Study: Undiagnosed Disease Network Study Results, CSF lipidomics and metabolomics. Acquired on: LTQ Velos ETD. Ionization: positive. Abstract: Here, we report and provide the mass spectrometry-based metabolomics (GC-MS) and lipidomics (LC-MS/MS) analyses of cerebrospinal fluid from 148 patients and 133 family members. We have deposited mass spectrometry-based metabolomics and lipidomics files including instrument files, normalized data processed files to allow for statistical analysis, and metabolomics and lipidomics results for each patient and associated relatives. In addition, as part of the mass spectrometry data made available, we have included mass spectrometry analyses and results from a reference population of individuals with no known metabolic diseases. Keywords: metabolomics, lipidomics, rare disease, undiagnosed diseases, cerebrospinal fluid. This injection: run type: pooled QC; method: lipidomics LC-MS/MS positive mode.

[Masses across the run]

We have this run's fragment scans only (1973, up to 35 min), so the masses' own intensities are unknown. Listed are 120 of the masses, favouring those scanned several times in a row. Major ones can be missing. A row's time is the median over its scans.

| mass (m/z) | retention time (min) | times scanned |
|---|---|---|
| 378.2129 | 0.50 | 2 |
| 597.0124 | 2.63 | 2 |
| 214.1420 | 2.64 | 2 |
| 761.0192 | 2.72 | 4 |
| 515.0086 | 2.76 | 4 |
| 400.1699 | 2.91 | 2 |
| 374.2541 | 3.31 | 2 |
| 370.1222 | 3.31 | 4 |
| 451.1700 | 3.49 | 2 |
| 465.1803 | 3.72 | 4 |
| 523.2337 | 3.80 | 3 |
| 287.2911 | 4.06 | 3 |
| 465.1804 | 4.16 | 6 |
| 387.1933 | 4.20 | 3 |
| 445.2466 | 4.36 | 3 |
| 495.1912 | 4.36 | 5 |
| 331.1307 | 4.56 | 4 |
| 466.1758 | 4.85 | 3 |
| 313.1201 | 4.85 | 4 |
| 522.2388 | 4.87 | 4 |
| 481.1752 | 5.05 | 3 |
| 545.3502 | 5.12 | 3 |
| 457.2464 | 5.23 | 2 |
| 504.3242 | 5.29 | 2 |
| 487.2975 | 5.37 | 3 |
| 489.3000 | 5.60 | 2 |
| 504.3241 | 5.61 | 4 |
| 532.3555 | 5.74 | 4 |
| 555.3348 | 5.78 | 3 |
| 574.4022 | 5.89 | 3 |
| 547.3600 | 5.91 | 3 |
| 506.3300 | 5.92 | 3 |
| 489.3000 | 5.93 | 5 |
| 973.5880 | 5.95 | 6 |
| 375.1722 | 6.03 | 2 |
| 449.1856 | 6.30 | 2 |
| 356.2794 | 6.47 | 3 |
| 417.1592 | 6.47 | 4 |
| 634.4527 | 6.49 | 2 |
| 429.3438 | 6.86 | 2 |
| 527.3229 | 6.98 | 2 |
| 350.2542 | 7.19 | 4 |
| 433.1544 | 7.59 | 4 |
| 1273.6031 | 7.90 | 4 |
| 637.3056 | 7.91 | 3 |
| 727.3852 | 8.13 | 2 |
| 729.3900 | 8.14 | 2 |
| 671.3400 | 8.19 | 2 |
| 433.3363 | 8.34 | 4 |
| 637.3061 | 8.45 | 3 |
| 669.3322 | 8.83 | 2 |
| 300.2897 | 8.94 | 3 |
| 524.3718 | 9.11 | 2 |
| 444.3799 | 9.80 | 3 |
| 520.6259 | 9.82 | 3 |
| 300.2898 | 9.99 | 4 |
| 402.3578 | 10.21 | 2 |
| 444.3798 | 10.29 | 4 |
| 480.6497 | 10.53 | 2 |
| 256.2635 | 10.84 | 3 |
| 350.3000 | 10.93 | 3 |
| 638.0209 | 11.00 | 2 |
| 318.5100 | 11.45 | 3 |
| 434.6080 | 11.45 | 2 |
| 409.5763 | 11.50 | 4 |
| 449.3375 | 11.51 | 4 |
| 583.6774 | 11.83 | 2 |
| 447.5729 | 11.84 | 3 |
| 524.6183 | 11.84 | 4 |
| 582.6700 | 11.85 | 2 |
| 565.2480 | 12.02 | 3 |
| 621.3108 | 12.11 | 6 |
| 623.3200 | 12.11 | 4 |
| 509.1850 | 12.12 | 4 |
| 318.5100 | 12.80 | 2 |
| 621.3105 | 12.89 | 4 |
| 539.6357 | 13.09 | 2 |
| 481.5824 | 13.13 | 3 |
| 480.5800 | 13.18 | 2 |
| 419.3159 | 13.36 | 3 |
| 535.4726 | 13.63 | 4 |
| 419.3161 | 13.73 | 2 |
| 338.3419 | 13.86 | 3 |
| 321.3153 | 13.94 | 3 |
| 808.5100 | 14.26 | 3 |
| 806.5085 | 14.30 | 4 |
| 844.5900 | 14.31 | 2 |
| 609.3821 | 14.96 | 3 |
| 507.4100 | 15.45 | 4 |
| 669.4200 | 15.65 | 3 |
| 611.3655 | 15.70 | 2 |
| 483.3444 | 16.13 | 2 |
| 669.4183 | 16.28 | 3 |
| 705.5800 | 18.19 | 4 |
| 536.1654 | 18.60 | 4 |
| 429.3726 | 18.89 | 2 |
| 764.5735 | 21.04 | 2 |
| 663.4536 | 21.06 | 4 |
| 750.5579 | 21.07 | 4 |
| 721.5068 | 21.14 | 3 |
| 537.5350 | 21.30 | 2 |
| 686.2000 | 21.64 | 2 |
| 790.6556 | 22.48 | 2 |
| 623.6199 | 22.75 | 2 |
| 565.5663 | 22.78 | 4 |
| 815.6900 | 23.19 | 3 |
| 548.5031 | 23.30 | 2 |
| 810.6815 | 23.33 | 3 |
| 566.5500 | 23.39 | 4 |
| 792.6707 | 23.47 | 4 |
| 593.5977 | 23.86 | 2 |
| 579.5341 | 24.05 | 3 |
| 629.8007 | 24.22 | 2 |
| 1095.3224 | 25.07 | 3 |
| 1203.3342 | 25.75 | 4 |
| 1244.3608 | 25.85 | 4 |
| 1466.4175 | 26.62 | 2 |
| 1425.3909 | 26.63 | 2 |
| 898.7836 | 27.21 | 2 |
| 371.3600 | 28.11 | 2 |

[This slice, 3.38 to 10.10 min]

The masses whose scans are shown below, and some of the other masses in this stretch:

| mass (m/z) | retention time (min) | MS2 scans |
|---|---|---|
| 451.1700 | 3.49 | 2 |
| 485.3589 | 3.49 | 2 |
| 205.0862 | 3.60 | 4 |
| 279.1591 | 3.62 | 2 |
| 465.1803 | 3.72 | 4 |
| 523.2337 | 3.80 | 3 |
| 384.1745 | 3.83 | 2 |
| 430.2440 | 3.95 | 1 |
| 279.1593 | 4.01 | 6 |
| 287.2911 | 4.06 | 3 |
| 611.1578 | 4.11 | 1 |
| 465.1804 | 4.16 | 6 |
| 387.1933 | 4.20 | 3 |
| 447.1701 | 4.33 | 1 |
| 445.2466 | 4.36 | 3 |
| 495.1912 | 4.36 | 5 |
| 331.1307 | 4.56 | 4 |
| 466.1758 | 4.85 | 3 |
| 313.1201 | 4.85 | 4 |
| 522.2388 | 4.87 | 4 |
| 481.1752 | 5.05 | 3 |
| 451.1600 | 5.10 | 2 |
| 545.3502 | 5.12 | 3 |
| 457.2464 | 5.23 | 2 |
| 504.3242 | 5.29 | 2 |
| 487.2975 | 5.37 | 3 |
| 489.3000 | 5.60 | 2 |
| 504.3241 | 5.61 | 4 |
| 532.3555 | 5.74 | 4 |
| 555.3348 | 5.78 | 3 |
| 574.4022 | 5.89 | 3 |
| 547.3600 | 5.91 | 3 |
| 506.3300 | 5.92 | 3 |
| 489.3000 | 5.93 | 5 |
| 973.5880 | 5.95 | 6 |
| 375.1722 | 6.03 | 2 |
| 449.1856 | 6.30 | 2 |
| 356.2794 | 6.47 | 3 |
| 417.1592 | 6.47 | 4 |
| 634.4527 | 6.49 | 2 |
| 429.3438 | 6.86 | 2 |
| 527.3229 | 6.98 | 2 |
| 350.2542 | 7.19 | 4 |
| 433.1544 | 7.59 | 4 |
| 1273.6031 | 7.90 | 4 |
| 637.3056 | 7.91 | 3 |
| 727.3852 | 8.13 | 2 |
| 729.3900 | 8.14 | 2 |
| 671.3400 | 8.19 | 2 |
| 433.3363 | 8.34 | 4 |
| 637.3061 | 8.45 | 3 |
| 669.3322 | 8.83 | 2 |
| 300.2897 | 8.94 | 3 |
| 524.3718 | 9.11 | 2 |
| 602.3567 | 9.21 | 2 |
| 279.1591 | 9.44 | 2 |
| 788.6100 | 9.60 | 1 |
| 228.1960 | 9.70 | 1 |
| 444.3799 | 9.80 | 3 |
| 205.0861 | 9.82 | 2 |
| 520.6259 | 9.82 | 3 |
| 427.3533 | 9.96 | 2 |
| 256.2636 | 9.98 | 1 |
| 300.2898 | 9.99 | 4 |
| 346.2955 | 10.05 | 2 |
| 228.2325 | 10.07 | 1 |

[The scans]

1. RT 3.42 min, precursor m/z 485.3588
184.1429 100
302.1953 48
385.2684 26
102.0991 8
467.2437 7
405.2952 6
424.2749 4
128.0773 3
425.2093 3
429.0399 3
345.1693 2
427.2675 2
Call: Best ion formula, uncertain: C26H49N2O6+. This scan alone may not settle the call. Much of the strong signal is not assigned to this ion.

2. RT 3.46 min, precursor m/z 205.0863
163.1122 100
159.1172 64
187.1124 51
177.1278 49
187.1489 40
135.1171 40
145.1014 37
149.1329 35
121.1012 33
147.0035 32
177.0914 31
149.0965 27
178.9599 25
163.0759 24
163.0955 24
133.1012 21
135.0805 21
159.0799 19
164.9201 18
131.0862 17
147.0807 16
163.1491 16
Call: Best ion formula, uncertain: C12H13O3+. This scan alone may not settle the call.

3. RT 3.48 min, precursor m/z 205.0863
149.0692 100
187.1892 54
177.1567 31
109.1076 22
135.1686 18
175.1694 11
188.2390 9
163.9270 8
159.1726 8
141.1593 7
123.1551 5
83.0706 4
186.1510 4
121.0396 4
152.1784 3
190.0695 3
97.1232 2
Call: Best ion formula, uncertain: C12H13O3+. This scan alone may not settle the call. Much of the strong signal is not assigned to this ion.

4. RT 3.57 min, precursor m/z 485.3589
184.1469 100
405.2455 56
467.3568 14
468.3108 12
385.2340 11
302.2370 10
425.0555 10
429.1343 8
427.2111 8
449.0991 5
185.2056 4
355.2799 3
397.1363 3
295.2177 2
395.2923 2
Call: Likely formula C26H48N2O6 ([M+H]+, ion C26H49N2O6+). This scan alone may not settle the call. Estimated probability 0.87.
Candidates for C26H48N2O6 [M+H]+, with the chance of each: CC1(C)CC(OC(=O)CCC(=O)OC2CC(C)(C)N(CCO)C(C)(C)C2)CC(C)(C)N1CCO 0.40; CCON1C(C)(C)CC(OC(=O)CCC(=O)OC2CC(C)(C)N(OCC)C(C)(C)C2)CC1(C)C 0.04; something else 0.56
Peaks: 385.2340 C19H33N2O6+

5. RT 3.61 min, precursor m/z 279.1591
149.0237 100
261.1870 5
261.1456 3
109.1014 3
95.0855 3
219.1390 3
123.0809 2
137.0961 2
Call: [M+H]+ of C16H22O4; a weak lead is Dibutyl phthalate, CCCCOC(=O)c1ccccc1C(=O)OCCCC or something close to it. Estimated probability 0.51. Likely class: Benzene and substituted derivatives.
Peaks: 149.0237 C8H5O3+

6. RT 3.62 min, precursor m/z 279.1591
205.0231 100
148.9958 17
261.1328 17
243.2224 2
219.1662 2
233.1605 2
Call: Ion formula C16H23O4+; adduct and structure open. This scan alone may not settle the call. Much of the strong signal is not assigned to this ion.

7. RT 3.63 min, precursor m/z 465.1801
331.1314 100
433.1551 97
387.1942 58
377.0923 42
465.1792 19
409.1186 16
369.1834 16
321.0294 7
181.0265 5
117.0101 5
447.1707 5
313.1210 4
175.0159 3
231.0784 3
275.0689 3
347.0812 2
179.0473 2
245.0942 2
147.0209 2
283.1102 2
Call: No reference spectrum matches. No confident formula. Losses from the precursor: CH4O to 433.1551, C4H8 to 409.1186.

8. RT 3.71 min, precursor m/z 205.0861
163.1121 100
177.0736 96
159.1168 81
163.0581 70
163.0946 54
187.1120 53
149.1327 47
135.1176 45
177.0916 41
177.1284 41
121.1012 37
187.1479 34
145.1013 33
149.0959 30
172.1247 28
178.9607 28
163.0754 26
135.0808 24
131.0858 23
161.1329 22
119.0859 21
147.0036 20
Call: Best ion formula, uncertain: C12H13O3+. This scan alone may not settle the call.

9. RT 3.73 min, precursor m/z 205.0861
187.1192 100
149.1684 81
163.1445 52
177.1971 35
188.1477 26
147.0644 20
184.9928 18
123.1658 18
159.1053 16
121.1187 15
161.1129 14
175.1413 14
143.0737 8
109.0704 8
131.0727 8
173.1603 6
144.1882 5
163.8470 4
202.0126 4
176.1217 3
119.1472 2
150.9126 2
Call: Best ion formula, uncertain: C12H13O3+. This scan alone may not settle the call. Much of the strong signal is not assigned to this ion.

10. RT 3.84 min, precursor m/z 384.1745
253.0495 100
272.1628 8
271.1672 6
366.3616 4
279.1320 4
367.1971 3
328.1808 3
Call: Ion formula C21H26N3O2S+; adduct and structure open. This scan alone may not settle the call. Much of the strong signal is not assigned to this ion.

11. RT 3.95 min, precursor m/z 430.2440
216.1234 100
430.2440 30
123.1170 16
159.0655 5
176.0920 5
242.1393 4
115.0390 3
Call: [M+H]+ of C21H35NO8, probably COC(=O)CCC(=O)OCCN1C(C)(C)CC(OC(=O)CCC(=O)OC)CC1(C)C. Estimated probability 0.76. Likely class: Carboxylic acids and derivatives.
Candidates for C21H35NO8 [M+H]+, with the chance of each: COC(=O)CCC(=O)OCCN1C(C)(C)CC(OC(=O)CCC(=O)OC)CC1(C)C 0.76; something else 0.24
Peaks: 430.2440 precursor; 242.1393 C12H20NO4+; 216.1234 C10H18NO4+; 176.0920 C7H14NO4+; 159.0655 C7H11O4+; 123.1170 C9H15+

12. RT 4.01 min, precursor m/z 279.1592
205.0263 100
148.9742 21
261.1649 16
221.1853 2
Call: Ion formula C16H23O4+; adduct and structure open. This scan alone may not settle the call. Much of the strong signal is not assigned to this ion.

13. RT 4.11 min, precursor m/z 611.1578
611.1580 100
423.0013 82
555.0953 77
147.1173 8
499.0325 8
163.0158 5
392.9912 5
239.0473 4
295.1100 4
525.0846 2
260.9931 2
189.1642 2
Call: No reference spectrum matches. Candidate ion formulas, none certain: C25H32NaO16+ 0.36; C20H36O19P+ 0.17. Losses from the precursor: C4H8 to 555.0953. Fragments with one fitting formula: 147.1173 C11H15+.

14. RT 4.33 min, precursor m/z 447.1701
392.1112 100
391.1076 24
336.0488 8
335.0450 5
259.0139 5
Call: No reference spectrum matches. Candidate ion formulas, none certain: C20H31O9S+ 0.14. Losses from the precursor: C4H8 to 391.1076.

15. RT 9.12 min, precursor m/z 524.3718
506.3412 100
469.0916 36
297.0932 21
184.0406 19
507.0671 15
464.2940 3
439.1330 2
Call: Best ion formula, uncertain: C26H55NO7P+. Estimated probability 0.59.

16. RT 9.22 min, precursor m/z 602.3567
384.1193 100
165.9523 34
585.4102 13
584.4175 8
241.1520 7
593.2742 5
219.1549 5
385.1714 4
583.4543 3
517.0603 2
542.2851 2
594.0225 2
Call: Ion formula C34H49N3NaO5+; adduct and structure open. This scan alone may not settle the call.

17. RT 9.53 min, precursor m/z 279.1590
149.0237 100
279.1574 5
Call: Likely formula C16H22O4 ([M+H]+, ion C16H23O4+). Estimated probability 0.85. Likely class: Benzene and substituted derivatives.
Candidates for C16H22O4 [M+H]+, with the chance of each: Dibutyl phthalate, CCCCOC(=O)c1ccccc1C(=O)OCCCC 0.30; Octyl hydrogen phthalate, CCCCCCCCOC(=O)c1ccccc1C(=O)O 0.06; Diisobutyl phthalate, CC(C)COC(=O)c1ccccc1C(=O)OCC(C)C 0.05; something else 0.59
Peaks: 279.1574 precursor; 149.0237 C8H5O3+

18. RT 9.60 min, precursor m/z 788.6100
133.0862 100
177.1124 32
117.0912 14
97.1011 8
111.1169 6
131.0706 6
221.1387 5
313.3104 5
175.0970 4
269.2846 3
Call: [M+NH4]+ of C40H82O13; a weak lead is CCCCCCCCCCCCCCCCOCCOCCOCCOCCOCCOCCOCCOCCOCCOCCOCCOCCO or something close to it. Estimated probability 0.58.
Peaks: 313.3104 C20H41O2+; 221.1387 C10H21O5+; 177.1124 C8H17O4+; 133.0862 C6H13O3+; 131.0706 C6H11O3+; 117.0912 C6H13O2+; 111.1169 C8H15+; 97.1011 C7H13+

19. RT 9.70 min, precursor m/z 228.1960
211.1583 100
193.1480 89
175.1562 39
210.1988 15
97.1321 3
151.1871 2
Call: Ion formula C13H26NO2+; adduct and structure open. This scan alone may not settle the call.

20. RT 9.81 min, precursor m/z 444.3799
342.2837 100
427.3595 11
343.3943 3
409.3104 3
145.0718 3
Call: Best ion formula, uncertain: C24H50N3O4+. This scan alone may not settle the call. Much of the strong signal is not assigned to this ion.

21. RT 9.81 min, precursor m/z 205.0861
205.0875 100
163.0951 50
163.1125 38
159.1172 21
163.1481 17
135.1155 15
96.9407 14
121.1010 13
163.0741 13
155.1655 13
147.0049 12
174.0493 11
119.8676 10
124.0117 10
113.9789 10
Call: Best ion formula, uncertain: C12H13O3+. This scan alone may not settle the call.

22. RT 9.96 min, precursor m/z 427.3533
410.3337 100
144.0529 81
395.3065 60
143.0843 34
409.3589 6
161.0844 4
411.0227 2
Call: Likely formula C24H46N2O4 ([M+H]+, ion C24H47N2O4+). Estimated probability 0.93. Likely class: Carboxylic acids and derivatives. This scan alone may not settle the call.
Candidates for C24H46N2O4 [M+H]+, with the chance of each: CCCCCCCCCCCCCCCCCC(=O)NC(CCC(N)=O)C(=O)OC (in silico) 0.21; something else 0.79
Peaks: 395.3065 C23H41NO4+•

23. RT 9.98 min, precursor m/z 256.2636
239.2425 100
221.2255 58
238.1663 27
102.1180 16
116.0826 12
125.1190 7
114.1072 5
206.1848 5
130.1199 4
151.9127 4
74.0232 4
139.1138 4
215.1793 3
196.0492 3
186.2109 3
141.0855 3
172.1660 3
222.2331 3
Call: Best ion formula, uncertain: C16H34NO+.

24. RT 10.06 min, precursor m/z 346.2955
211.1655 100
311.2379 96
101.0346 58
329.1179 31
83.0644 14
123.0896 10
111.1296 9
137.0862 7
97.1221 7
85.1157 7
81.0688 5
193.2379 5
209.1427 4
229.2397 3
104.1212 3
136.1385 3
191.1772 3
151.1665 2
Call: Best ion formula, uncertain: C19H40NO4+. This scan alone may not settle the call. Much of the strong signal is not assigned to this ion.

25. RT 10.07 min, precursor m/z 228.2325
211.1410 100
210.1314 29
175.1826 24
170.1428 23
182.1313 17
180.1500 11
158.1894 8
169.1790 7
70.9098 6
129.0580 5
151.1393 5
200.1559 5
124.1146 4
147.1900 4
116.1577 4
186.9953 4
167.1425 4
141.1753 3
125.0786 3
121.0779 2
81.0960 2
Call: Best ion formula, uncertain: C14H30NO+.

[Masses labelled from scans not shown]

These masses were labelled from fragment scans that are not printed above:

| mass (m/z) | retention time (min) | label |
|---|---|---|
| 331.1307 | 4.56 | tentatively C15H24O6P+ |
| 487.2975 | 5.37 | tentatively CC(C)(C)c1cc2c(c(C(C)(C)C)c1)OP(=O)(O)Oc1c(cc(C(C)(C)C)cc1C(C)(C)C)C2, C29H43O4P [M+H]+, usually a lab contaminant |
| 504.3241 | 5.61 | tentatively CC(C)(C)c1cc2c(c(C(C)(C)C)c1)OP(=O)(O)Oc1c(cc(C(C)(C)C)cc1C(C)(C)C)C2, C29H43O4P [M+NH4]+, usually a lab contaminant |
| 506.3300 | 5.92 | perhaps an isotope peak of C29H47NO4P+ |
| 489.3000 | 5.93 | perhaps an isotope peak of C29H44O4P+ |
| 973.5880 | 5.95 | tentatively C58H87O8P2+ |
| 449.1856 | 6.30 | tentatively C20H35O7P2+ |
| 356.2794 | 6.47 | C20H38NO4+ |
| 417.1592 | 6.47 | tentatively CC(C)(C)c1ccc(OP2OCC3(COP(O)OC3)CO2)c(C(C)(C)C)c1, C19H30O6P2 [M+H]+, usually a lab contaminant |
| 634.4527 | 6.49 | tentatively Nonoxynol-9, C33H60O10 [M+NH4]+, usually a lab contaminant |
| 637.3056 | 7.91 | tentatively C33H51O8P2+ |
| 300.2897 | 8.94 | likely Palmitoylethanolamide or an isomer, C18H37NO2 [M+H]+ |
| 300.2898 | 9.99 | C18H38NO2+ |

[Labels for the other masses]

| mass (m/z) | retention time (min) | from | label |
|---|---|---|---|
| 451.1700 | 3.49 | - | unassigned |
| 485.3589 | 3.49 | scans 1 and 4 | probably C26H48N2O6 [M+H]+ |
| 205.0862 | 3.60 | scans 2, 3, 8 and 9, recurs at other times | tentatively C12H13O3+ (perhaps background, or a peak's tail) |
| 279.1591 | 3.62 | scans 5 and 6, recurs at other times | tentatively Dibutyl phthalate or an isomer, C16H22O4 [M+H]+, usually a lab contaminant (perhaps background, or a peak's tail) |
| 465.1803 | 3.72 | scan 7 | unassigned |
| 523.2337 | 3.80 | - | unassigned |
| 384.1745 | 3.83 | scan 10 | probably C21H26N3O2S+ (the spectrum may be mixed) |
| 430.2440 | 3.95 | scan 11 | likely COC(=O)CCC(=O)OCCN1C(C)(C)CC(OC(=O)CCC(=O)OC)CC1(C)C, C21H35NO8 [M+H]+, usually a lab contaminant |
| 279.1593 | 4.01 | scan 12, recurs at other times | probably C16H23O4+ (the spectrum may be mixed) (perhaps background, or a peak's tail) |
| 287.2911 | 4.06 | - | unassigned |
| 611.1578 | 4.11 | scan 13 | unassigned |
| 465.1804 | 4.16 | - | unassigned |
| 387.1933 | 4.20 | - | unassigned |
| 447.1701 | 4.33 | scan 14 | unassigned |
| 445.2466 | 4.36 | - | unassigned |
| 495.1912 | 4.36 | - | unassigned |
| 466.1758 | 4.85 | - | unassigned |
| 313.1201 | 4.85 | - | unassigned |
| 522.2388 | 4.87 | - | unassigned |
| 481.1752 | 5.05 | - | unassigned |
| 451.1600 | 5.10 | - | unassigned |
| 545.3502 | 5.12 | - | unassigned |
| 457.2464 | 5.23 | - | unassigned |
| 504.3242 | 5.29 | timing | probably [M+NH4]+ of the molecule that gives 487.2975 (C29H43O4P), usually a lab contaminant |
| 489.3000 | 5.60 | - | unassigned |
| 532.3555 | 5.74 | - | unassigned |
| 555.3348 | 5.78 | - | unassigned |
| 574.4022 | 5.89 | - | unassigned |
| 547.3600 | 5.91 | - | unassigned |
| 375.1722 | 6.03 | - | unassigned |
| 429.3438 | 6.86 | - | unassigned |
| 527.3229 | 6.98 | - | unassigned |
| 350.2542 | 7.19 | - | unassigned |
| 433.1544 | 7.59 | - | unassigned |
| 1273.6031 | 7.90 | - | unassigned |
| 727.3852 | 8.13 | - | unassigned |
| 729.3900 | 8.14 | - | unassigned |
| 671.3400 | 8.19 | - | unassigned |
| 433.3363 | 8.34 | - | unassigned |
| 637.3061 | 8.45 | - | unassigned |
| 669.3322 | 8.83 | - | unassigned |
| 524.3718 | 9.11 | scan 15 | tentatively C26H55NO7P+ |
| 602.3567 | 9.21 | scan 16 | probably C34H49N3NaO5+ |
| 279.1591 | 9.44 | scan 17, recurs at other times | probably C16H22O4 [M+H]+ (perhaps background, or a peak's tail) |
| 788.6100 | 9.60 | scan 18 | tentatively CCCCCCCCCCCCCCCCOCCOCCOCCOCCOCCOCCOCCOCCOCCOCCOCCOCCO or an isomer, C40H82O13 [M+NH4]+, usually a lab contaminant |
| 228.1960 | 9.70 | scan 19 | probably C13H26NO2+ |
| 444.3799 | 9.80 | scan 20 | tentatively C24H50N3O4+ (the spectrum may be mixed) |
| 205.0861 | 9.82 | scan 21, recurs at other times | tentatively C12H13O3+ (perhaps background, or a peak's tail) |
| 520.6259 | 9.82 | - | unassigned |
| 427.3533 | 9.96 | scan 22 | probably C24H46N2O4 [M+H]+ |
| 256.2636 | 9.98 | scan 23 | tentatively C16H34NO+ |
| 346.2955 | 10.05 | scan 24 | tentatively C19H40NO4+ (the spectrum may be mixed) |
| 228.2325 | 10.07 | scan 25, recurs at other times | tentatively C14H30NO+ (perhaps background, or a peak's tail) |

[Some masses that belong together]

- At 5.37 min, 2 masses probably come from one molecule, tentatively CC(C)(C)c1cc2c(c(C(C)(C)C)c1)OP(=O)(O)Oc1c(cc(C(C)(C)C)cc1C(C)(C)C)C2 (C29H43O4P), usually a lab contaminant: 487.2975 [M+H]+ and 504.3242 [M+NH4]+.